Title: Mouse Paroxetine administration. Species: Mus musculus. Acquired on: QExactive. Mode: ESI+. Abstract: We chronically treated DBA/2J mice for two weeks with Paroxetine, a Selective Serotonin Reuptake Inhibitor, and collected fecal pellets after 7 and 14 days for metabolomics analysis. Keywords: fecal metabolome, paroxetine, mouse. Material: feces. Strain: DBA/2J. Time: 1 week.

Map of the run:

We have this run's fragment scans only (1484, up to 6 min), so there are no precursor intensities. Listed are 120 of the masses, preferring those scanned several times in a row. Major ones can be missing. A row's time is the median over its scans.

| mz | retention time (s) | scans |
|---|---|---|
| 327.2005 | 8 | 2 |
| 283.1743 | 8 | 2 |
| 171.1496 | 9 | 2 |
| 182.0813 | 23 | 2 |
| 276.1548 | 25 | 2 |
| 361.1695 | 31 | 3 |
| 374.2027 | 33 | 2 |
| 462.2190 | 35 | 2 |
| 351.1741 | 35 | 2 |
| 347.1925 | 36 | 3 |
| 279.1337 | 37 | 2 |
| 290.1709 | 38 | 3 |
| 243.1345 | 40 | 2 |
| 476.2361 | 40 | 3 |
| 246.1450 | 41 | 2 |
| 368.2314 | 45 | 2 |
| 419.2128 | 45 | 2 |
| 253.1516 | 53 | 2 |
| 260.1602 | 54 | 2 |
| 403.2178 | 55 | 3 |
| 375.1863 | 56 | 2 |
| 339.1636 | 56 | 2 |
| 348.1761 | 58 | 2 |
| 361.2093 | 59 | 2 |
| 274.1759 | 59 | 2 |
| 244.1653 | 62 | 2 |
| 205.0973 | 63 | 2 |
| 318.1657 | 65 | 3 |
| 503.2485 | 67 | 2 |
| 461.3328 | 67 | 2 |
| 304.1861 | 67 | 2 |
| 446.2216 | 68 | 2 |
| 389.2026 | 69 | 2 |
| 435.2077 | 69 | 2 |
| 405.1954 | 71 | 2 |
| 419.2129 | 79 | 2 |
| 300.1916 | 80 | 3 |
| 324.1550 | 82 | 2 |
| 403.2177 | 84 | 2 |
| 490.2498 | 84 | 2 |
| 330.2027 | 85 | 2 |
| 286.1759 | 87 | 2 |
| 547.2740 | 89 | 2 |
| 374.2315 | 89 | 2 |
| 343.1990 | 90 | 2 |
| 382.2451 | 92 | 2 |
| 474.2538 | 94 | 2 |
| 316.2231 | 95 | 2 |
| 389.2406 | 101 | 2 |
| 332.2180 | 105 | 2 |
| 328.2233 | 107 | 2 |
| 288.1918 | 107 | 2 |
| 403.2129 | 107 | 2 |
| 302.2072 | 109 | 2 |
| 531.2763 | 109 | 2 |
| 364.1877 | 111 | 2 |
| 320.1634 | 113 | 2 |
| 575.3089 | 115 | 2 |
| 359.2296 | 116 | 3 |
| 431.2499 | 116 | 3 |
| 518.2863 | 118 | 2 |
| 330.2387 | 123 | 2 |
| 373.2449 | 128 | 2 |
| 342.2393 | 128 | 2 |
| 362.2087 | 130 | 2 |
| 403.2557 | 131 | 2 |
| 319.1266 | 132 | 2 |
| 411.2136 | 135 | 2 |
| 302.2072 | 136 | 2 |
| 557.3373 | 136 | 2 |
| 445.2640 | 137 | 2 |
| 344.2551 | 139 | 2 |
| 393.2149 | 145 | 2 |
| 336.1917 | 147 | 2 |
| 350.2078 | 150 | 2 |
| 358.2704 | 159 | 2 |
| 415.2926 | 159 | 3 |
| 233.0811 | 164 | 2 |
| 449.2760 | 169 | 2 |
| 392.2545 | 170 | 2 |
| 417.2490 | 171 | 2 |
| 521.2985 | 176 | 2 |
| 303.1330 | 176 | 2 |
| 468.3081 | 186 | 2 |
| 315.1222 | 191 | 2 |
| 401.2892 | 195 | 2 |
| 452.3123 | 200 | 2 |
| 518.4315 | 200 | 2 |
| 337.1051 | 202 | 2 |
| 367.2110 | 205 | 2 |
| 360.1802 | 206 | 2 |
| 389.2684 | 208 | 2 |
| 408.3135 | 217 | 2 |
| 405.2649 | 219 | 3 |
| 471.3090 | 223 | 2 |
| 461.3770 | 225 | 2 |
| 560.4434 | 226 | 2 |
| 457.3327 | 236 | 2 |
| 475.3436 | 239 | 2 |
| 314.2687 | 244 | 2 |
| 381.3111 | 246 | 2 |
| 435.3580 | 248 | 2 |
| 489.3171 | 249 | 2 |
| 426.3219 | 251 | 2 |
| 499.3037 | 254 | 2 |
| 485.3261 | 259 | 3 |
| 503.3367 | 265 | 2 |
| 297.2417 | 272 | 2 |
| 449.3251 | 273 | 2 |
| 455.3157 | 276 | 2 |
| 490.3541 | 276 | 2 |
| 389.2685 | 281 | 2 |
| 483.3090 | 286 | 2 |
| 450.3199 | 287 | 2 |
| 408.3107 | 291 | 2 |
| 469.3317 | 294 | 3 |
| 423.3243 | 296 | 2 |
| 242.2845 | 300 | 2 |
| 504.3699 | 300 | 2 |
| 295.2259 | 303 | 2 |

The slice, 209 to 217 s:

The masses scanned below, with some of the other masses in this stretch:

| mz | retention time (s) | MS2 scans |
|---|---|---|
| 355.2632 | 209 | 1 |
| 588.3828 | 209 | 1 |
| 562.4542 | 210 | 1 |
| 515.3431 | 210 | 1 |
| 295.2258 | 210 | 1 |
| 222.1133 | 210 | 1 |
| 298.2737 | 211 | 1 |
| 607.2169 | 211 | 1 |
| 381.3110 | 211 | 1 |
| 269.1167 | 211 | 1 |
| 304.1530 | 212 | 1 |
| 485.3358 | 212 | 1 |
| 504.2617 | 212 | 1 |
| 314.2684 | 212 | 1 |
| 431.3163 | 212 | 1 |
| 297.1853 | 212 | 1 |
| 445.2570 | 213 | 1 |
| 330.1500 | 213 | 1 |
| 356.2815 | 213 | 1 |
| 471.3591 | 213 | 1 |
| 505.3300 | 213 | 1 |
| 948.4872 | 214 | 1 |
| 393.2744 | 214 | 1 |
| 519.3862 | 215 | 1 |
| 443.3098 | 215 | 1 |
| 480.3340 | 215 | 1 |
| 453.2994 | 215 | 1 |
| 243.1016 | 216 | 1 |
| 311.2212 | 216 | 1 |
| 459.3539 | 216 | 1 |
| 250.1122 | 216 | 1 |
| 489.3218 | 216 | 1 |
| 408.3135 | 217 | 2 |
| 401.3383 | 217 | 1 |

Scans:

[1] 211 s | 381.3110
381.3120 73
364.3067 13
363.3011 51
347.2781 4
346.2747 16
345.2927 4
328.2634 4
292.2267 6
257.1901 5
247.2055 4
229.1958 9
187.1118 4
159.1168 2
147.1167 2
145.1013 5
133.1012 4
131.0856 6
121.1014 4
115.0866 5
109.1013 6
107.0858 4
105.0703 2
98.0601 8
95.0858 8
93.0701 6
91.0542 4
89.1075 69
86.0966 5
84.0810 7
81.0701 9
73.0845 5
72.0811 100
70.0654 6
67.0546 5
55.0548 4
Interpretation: C22H41N2O3+; most likely C22H40N2O3 as [M+H]+. No structure assigned. Confidence 0.81.
Possible structures for C22H40N2O3 [M+H]+ (probability):
  CCCCCC(O)C=CC1CCC(=O)C1CCCCC(=O)NCCCCN (in silico): 11%
  something else: 89%
Peak assignments:
  m/z 67.0546 C5H7+
  m/z 70.0654 C4H8N+
  m/z 72.0811 C4H10N+
  m/z 81.0701 C6H9+
  m/z 84.0810 C5H10N+
  m/z 86.0966 C5H12N+
  m/z 89.1075 C4H13N2+
  m/z 93.0701 C7H9+
  m/z 95.0858 C7H11+
  m/z 98.0601 C5H8NO+
  m/z 107.0858 C8H11+
  m/z 109.1013 C8H13+
  m/z 115.0866 C5H11N2O+
  m/z 131.0856 C10H11+
  m/z 145.1013 C11H13+
  m/z 187.1118 C13H15O+
  m/z 247.2055 C17H27O+
  m/z 292.2267 C18H30NO2+ loss of C4H11NO
  m/z 346.2747 C22H36NO2+ loss of H2O + NH3
  m/z 363.3011 C22H39N2O2+ loss of H2O
  m/z 381.3120 C22H41N2O3+ precursor

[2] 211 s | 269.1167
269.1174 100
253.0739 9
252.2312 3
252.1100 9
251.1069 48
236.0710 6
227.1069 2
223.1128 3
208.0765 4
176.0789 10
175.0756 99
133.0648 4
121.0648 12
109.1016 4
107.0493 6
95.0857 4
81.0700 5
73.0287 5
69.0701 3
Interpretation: Composition C17H17O3+; not identified further. Confidence 1.00.
Peak assignments:
  m/z 73.0287 C3H5O2+
  m/z 81.0700 C6H9+
  m/z 95.0857 C7H11+
  m/z 107.0493 C7H7O+
  m/z 121.0648 C8H9O+
  m/z 175.0756 C11H11O2+ loss of C6H6O
  m/z 251.1069 C17H15O2+ loss of H2O
  m/z 269.1174 C17H17O3+ precursor

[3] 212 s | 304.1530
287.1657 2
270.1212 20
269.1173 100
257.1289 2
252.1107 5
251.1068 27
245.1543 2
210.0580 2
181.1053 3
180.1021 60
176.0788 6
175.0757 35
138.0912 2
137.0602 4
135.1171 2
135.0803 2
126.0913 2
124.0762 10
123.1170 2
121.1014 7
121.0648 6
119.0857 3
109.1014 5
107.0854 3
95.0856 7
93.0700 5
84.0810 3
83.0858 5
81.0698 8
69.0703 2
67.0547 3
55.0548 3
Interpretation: Composition C17H22NO4+; not identified further. Confidence 1.00.
Peak assignments:
  m/z 81.0698 C6H9+
  m/z 83.0858 C6H11+
  m/z 93.0700 C7H9+
  m/z 95.0856 C7H11+
  m/z 109.1014 C8H13+
  m/z 121.0648 C8H9O+
  m/z 121.1014 C9H13+
  m/z 137.0602 C8H9O2+
  m/z 175.0757 C11H11O2+
  m/z 180.1021 C10H14NO2+
  m/z 251.1068 C17H15O2+ loss of 2 H2O + NH3
  m/z 269.1173 C17H17O3+ loss of H2O + NH3

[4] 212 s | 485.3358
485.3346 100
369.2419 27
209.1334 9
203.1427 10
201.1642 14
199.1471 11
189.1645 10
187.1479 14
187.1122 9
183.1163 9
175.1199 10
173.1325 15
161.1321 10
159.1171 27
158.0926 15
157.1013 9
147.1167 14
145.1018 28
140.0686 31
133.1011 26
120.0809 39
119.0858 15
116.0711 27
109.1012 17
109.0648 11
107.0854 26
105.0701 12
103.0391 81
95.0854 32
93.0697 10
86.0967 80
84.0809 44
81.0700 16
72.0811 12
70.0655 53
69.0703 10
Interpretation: Formula candidates: C29H45N2O4+, score 0.15. Small ions: 173.1325 C13H17+, 161.1321 C12H17+, 159.1171 C12H15+, 158.0926 C6H12N3O2+, 157.1013 C12H13+, 147.1167 C11H15+, 145.1018 C11H13+, 133.1011 C10H13+, 119.0858 C9H11+, 116.0711 C5H10NO2+, 109.1012 C8H13+, 107.0854 C8H11+, 105.0701 C8H9+, 103.0391 C4H7O3+, 95.0854 C7H11+, 93.0697 C7H9+, 86.0967 C5H12N+, 84.0809 C5H10N+, 81.0700 C6H9+, 72.0811 C4H10N+, 70.0655 C4H8N+, 69.0703 C5H9+.

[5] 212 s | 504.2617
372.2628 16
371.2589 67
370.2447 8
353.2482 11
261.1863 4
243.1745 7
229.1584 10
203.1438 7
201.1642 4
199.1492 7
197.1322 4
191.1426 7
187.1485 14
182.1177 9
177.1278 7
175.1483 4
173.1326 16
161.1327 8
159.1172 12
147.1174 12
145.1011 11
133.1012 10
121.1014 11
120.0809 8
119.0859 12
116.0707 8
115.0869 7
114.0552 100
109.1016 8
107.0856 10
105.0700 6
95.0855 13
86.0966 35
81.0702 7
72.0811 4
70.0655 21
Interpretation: Composition C24H42NO8S+; not identified further. Confidence 0.91. Class: Steroids and steroid derivatives.
Peak assignments:
  m/z 81.0702 C6H9+
  m/z 95.0855 C7H11+
  m/z 105.0700 C8H9+
  m/z 107.0856 C8H11+
  m/z 109.1016 C8H13+
  m/z 119.0859 C9H11+
  m/z 121.1014 C9H13+
  m/z 133.1012 C10H13+
  m/z 145.1011 C11H13+
  m/z 147.1174 C11H15+
  m/z 159.1172 C12H15+
  m/z 161.1327 C12H17+
  m/z 173.1326 C13H17+
  m/z 175.1483 C13H19+
  m/z 177.1278 C12H17O+
  m/z 182.1177 C10H16NO2+
  m/z 187.1485 C14H19+
  m/z 191.1426 C13H19O+
  m/z 197.1322 C15H17+
  m/z 199.1492 C15H19+
  m/z 201.1642 C15H21+
  m/z 203.1438 C14H19O+
  m/z 229.1584 C16H21O+
  m/z 243.1745 C17H23O+
  m/z 261.1863 C17H25O2+
  m/z 370.2447 C16H36NO8+

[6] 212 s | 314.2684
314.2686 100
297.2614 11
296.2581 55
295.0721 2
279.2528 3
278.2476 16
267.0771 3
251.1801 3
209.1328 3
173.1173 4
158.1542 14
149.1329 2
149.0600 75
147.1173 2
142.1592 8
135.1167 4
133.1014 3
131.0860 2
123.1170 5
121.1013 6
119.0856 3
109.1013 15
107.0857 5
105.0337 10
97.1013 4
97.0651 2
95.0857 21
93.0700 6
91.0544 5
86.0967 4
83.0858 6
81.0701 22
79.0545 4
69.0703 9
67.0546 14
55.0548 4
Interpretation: Composition C18H36NO3+; not identified further. Confidence 1.00.
Peak assignments:
  m/z 55.0548 C4H7+
  m/z 67.0546 C5H7+
  m/z 69.0703 C5H9+
  m/z 79.0545 C6H7+
  m/z 81.0701 C6H9+
  m/z 83.0858 C6H11+
  m/z 91.0544 C7H7+
  m/z 93.0700 C7H9+
  m/z 95.0857 C7H11+
  m/z 97.1013 C7H13+
  m/z 105.0337 C7H5O+
  m/z 107.0857 C8H11+
  m/z 109.1013 C8H13+
  m/z 121.1013 C9H13+
  m/z 123.1170 C9H15+
  m/z 133.1014 C10H13+
  m/z 135.1167 C10H15+
  m/z 158.1542 C9H20NO+
  m/z 173.1173 C9H17O3+
  m/z 278.2476 C18H32NO+ loss of 2 H2O
  m/z 296.2581 C18H34NO2+ loss of H2O
  m/z 314.2686 C18H36NO3+ precursor

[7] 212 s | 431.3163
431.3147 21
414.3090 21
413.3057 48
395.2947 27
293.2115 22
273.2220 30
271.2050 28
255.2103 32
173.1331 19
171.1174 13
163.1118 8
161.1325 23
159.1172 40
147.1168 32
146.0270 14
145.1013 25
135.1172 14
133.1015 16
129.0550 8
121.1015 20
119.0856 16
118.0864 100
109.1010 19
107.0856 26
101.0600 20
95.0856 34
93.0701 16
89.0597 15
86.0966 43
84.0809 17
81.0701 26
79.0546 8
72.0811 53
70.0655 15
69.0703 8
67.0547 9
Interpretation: Precursor loses H2O to 413.3057, 2 H2O to 395.2947. Small ions: 173.1331 C13H17+, 171.1174 C13H15+, 161.1325 C12H17+, 159.1172 C12H15+, 147.1168 C11H15+, 145.1013 C11H13+, 135.1172 C10H15+, 133.1015 C10H13+, 129.0550 C6H9O3+, 121.1015 C9H13+, 119.0856 C9H11+, 118.0864 C5H12NO2+, 109.1010 C8H13+, 107.0856 C8H11+, 101.0600 C5H9O2+, 95.0856 C7H11+, 93.0701 C7H9+, 89.0597 C4H9O2+, 86.0966 C5H12N+, 84.0809 C5H10N+, 81.0701 C6H9+, 79.0546 C6H7+, 72.0811 C4H10N+, 70.0655 C4H8N+, 69.0703 C5H9+, 67.0547 C5H7+.

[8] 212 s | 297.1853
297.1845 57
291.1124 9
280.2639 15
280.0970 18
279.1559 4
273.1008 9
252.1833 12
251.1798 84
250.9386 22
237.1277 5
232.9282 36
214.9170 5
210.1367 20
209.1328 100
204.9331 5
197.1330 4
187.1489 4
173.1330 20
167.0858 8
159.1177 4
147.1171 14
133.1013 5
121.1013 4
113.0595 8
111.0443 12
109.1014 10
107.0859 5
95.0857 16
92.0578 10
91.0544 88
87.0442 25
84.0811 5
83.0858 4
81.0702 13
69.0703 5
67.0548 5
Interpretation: Composition C20H25O2+; not identified further. Confidence 0.95.
Peak assignments:
  m/z 67.0548 C5H7+
  m/z 69.0703 C5H9+
  m/z 81.0702 C6H9+
  m/z 83.0858 C6H11+
  m/z 87.0442 C4H7O2+
  m/z 91.0544 C7H7+
  m/z 95.0857 C7H11+
  m/z 107.0859 C8H11+
  m/z 109.1014 C8H13+
  m/z 111.0443 C6H7O2+
  m/z 113.0595 C6H9O2+
  m/z 121.1013 C9H13+
  m/z 133.1013 C10H13+
  m/z 147.1171 C11H15+
  m/z 167.0858 C13H11+
  m/z 173.1330 C13H17+
  m/z 187.1489 C14H19+
  m/z 209.1328 C16H17+ loss of C4H8O2
  m/z 237.1277 C17H17O+ loss of C3H8O
  m/z 251.1798 C19H23+ loss of CH2O2
  m/z 297.1845 C20H25O2+ precursor

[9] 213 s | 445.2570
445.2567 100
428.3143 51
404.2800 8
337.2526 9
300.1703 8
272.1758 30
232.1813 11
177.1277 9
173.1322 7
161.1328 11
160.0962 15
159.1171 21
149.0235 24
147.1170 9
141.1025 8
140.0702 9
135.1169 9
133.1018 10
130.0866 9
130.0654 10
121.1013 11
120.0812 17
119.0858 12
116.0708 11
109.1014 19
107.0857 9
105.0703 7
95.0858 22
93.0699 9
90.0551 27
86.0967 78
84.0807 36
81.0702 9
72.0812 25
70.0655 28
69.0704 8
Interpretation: Small ions: 173.1322 C13H17+, 161.1328 C12H17+, 159.1171 C12H15+, 147.1170 C11H15+, 141.1025 C7H13N2O+, 135.1169 C10H15+, 133.1018 C10H13+, 130.0866 C6H12NO2+, 130.0654 C9H8N+, 121.1013 C9H13+, 119.0858 C9H11+, 116.0708 C5H10NO2+, 109.1014 C8H13+, 107.0857 C8H11+, 105.0703 C8H9+, 95.0858 C7H11+, 93.0699 C7H9+, 90.0551 C3H8NO2+, 86.0967 C5H12N+, 84.0807 C5H10N+, 81.0702 C6H9+, 72.0812 C4H10N+, 70.0655 C4H8N+, 69.0704 C5H9+.

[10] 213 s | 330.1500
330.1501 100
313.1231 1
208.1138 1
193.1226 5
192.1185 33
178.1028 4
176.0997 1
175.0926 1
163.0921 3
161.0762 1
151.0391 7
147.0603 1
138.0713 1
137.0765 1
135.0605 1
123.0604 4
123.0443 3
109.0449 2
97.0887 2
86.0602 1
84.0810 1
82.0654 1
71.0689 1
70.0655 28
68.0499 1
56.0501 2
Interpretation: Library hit: Paroxetine; C19H20FNO3; [M+H]+; Fc1ccc(C2CCNCC2COc2ccc3c(c2)OCO3)cc1. (Piperidines).
Peak assignments:
  m/z 56.0501 C3H6N+
  m/z 68.0499 C4H6N+
  m/z 70.0655 C4H8N+
  m/z 82.0654 C5H8N+
  m/z 84.0810 C5H10N+ tetrahydropyridinium (piperidine type)
  m/z 86.0602 C4H8NO+
  m/z 109.0449 C7H6F+ fluorobenzyl
  m/z 123.0443 C7H7O2+ from *c1ccc2c(c1)OCO2
  m/z 123.0604 C8H8F+
  m/z 135.0605 C9H8F+
  m/z 137.0765 C9H10F+
  m/z 138.0713 C8H9FN+
  m/z 147.0603 C10H8F+
  m/z 151.0391 C8H7O3+ from *COc1ccc2c(c1)OCO2
  m/z 161.0762 C11H10F+
  m/z 163.0921 C11H12F+
  m/z 175.0926 C12H12F+
  m/z 178.1028 C11H13FN+ from *C1CNCCC1c1ccc(F)cc1
  m/z 192.1185 C12H15FN+ from *CC1CNCCC1c1ccc(F)cc1
  m/z 208.1138 C12H15FNO+ from *OCC1CNCCC1c1ccc(F)cc1
  m/z 313.1231 C19H18FO3+ loss of NH3
  m/z 330.1501 C19H21FNO3+ precursor

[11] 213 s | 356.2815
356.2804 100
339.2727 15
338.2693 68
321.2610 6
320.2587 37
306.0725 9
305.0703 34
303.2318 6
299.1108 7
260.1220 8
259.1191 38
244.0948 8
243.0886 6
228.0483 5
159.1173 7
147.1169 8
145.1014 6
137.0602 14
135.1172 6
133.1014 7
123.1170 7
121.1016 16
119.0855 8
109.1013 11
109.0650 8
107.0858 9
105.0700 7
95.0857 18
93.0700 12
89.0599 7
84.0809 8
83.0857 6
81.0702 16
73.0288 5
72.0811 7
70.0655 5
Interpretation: Small ions: 147.1169 C11H15+, 145.1014 C11H13+, 135.1172 C10H15+, 133.1014 C10H13+, 123.1170 C9H15+, 121.1016 C9H13+, 119.0855 C9H11+, 109.1013 C8H13+, 109.0650 C7H9O+, 107.0858 C8H11+, 105.0700 C8H9+, 95.0857 C7H11+, 93.0700 C7H9+, 89.0599 C4H9O2+, 84.0809 C5H10N+, 83.0857 C6H11+, 81.0702 C6H9+, 73.0288 C3H5O2+, 72.0811 C4H10N+, 70.0655 C4H8N+.

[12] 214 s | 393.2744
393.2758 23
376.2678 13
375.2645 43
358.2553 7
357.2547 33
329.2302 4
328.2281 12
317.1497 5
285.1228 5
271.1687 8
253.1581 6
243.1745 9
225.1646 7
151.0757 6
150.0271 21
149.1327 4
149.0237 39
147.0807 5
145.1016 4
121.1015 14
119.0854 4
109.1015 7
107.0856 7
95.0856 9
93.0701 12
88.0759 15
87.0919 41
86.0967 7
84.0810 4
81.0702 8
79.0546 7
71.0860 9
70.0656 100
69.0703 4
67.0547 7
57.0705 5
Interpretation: C22H37N2O4+; most likely C22H36N2O4 as [M+H]+. No structure assigned. Confidence 0.82.
Peak assignments:
  m/z 57.0705 C4H9+
  m/z 67.0547 C5H7+
  m/z 69.0703 C5H9+
  m/z 70.0656 C4H8N+
  m/z 71.0860 C5H11+
  m/z 79.0546 C6H7+
  m/z 81.0702 C6H9+
  m/z 84.0810 C5H10N+
  m/z 86.0967 C5H12N+
  m/z 87.0919 C4H11N2+
  m/z 88.0759 C4H10NO+
  m/z 93.0701 C7H9+
  m/z 95.0856 C7H11+
  m/z 107.0856 C8H11+
  m/z 109.1015 C8H13+
  m/z 119.0854 C9H11+
  m/z 121.1015 C9H13+
  m/z 145.1016 C11H13+
  m/z 147.0807 C10H11O+
  m/z 149.0237 C8H5O3+
  m/z 149.1327 C11H17+
  m/z 151.0757 C9H11O2+
  m/z 243.1745 C17H23O+
  m/z 328.2281 C21H30NO2+
  m/z 357.2547 C22H33N2O2+ loss of 2 H2O
  m/z 375.2645 C22H35N2O3+ loss of H2O
  m/z 393.2758 C22H37N2O4+ precursor

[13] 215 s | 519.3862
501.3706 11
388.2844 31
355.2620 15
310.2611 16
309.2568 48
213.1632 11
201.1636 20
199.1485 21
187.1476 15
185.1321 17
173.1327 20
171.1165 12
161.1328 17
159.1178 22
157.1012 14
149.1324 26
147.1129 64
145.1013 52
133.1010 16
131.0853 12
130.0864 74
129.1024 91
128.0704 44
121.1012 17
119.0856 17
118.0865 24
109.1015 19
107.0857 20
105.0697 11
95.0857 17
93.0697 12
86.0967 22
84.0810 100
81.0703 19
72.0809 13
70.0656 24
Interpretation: Small ions: 173.1327 C13H17+, 171.1165 C13H15+, 161.1328 C12H17+, 159.1178 C12H15+, 157.1012 C12H13+, 149.1324 C11H17+, 147.1129 C6H15N2O2+, 145.1013 C11H13+, 133.1010 C10H13+, 131.0853 C10H11+, 130.0864 C6H12NO2+, 121.1012 C9H13+, 119.0856 C9H11+, 118.0865 C5H12NO2+, 109.1015 C8H13+, 107.0857 C8H11+, 105.0697 C8H9+, 95.0857 C7H11+, 93.0697 C7H9+, 86.0967 C5H12N+, 84.0810 C5H10N+, 81.0703 C6H9+, 72.0809 C4H10N+, 70.0656 C4H8N+.

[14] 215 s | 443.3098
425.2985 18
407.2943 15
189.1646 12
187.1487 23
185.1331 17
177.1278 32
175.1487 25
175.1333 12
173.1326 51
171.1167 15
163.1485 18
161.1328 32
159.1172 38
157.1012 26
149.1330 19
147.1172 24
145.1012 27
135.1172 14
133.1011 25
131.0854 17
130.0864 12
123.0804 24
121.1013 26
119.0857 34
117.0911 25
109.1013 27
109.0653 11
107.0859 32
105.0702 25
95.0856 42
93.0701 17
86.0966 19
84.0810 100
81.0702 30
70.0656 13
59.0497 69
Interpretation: Formula candidates: C23H43N2O6+, score 0.44. Precursor loses H2O to 425.2985. Small ions: 173.1326 C13H17+, 171.1167 C13H15+, 163.1485 C12H19+, 161.1328 C12H17+, 159.1172 C12H15+, 157.1012 C12H13+, 149.1330 C11H17+, 147.1172 C11H15+, 145.1012 C11H13+, 135.1172 C10H15+, 133.1011 C10H13+, 131.0854 C10H11+, 130.0864 C6H12NO2+, 121.1013 C9H13+, 119.0857 C9H11+, 117.0911 C6H13O2+, 109.1013 C8H13+, 109.0653 C7H9O+, 107.0859 C8H11+, 105.0702 C8H9+, 95.0856 C7H11+, 93.0701 C7H9+, 86.0966 C5H12N+, 84.0810 C5H10N+, 81.0702 C6H9+, 70.0656 C4H8N+, 59.0497 C3H7O+.

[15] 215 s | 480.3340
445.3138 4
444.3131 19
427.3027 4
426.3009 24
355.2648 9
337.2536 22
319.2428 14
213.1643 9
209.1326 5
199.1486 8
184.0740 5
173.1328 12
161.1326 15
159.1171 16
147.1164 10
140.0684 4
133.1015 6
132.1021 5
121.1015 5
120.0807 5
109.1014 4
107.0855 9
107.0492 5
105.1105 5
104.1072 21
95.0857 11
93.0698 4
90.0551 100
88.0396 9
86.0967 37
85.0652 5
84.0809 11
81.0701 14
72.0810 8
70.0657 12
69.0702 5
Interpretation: C27H46NO6+; most likely C27H45NO6 as [M+H]+. No structure assigned. Confidence 0.90. Class: Steroids and steroid derivatives.
Peak assignments:
  m/z 69.0702 C5H9+
  m/z 70.0657 C4H8N+
  m/z 72.0810 C4H10N+
  m/z 81.0701 C6H9+
  m/z 84.0809 C5H10N+
  m/z 85.0652 C5H9O+
  m/z 86.0967 C5H12N+
  m/z 88.0396 C3H6NO2+
  m/z 90.0551 C3H8NO2+
  m/z 93.0698 C7H9+
  m/z 95.0857 C7H11+
  m/z 104.1072 C5H14NO+
  m/z 107.0492 C7H7O+
  m/z 107.0855 C8H11+
  m/z 109.1014 C8H13+
  m/z 121.1015 C9H13+
  m/z 132.1021 C6H14NO2+
  m/z 133.1015 C10H13+
  m/z 147.1164 C11H15+
  m/z 159.1171 C12H15+
  m/z 161.1326 C12H17+
  m/z 173.1328 C13H17+
  m/z 199.1486 C15H19+
  m/z 209.1326 C16H17+
  m/z 213.1643 C16H21+
  m/z 319.2428 C24H31+
  m/z 337.2536 C24H33O+
  m/z 355.2648 C24H35O2+
  m/z 426.3009 C27H40NO3+ loss of 3 H2O
  m/z 444.3131 C27H42NO4+ loss of 2 H2O

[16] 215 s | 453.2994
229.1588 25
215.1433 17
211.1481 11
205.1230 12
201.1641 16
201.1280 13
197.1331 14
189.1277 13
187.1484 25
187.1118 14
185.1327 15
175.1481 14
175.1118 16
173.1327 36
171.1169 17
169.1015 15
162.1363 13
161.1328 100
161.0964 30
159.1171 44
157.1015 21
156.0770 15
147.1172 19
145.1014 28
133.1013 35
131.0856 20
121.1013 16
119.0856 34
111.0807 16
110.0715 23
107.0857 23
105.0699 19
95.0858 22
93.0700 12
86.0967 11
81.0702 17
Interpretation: Formula only (level 4): ion C29H41O4+; adduct uncertain.
Peak assignments:
  m/z 81.0702 C6H9+
  m/z 93.0700 C7H9+
  m/z 95.0858 C7H11+
  m/z 105.0699 C8H9+
  m/z 107.0857 C8H11+
  m/z 111.0807 C7H11O+
  m/z 119.0856 C9H11+
  m/z 121.1013 C9H13+
  m/z 131.0856 C10H11+
  m/z 133.1013 C10H13+
  m/z 145.1014 C11H13+
  m/z 147.1172 C11H15+
  m/z 157.1015 C12H13+
  m/z 159.1171 C12H15+
  m/z 161.0964 C11H13O+
  m/z 161.1328 C12H17+
  m/z 169.1015 C13H13+
  m/z 171.1169 C13H15+
  m/z 173.1327 C13H17+
  m/z 175.1118 C12H15O+
  m/z 175.1481 C13H19+
  m/z 185.1327 C14H17+
  m/z 187.1118 C13H15O+
  m/z 187.1484 C14H19+
  m/z 189.1277 C13H17O+
  m/z 197.1331 C15H17+
  m/z 201.1280 C14H17O+
  m/z 201.1641 C15H21+
  m/z 205.1230 C13H17O2+
  m/z 211.1481 C16H19+
  m/z 215.1433 C15H19O+
  m/z 229.1588 C16H21O+

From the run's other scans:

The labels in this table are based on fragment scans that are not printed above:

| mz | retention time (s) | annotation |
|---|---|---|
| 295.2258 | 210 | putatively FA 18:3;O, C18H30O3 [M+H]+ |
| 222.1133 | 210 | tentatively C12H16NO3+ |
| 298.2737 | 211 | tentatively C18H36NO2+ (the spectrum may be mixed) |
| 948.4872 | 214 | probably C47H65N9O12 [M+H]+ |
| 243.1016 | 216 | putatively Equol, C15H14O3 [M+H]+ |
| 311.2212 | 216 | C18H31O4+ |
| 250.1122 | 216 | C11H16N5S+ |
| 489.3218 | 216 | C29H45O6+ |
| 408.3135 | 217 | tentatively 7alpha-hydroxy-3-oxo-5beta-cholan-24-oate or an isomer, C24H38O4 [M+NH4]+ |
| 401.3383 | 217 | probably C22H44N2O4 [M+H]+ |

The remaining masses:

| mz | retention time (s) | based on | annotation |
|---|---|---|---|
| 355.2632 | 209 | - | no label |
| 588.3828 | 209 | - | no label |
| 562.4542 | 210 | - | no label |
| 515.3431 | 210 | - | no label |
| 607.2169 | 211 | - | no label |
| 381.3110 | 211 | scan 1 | probably C22H40N2O3 [M+H]+ |
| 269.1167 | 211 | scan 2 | C17H17O3+ |
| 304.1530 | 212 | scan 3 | C17H22NO4+ |
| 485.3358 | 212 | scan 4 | no label |
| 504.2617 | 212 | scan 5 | C24H42NO8S+ |
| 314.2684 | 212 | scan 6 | C18H36NO3+ |
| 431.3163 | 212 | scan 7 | no label |
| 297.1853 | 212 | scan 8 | C20H25O2+ |
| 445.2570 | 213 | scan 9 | no label |
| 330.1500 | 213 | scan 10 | putatively Paroxetine, C19H20FNO3 [M+H]+ |
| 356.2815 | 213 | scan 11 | no label |
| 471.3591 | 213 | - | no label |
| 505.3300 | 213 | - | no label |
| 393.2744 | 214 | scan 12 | probably C22H36N2O4 [M+H]+ |
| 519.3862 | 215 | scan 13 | no label |
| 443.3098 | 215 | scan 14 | no label |
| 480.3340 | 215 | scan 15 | probably C27H45NO6 [M+H]+ |
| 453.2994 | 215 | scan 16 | C29H41O4+ |
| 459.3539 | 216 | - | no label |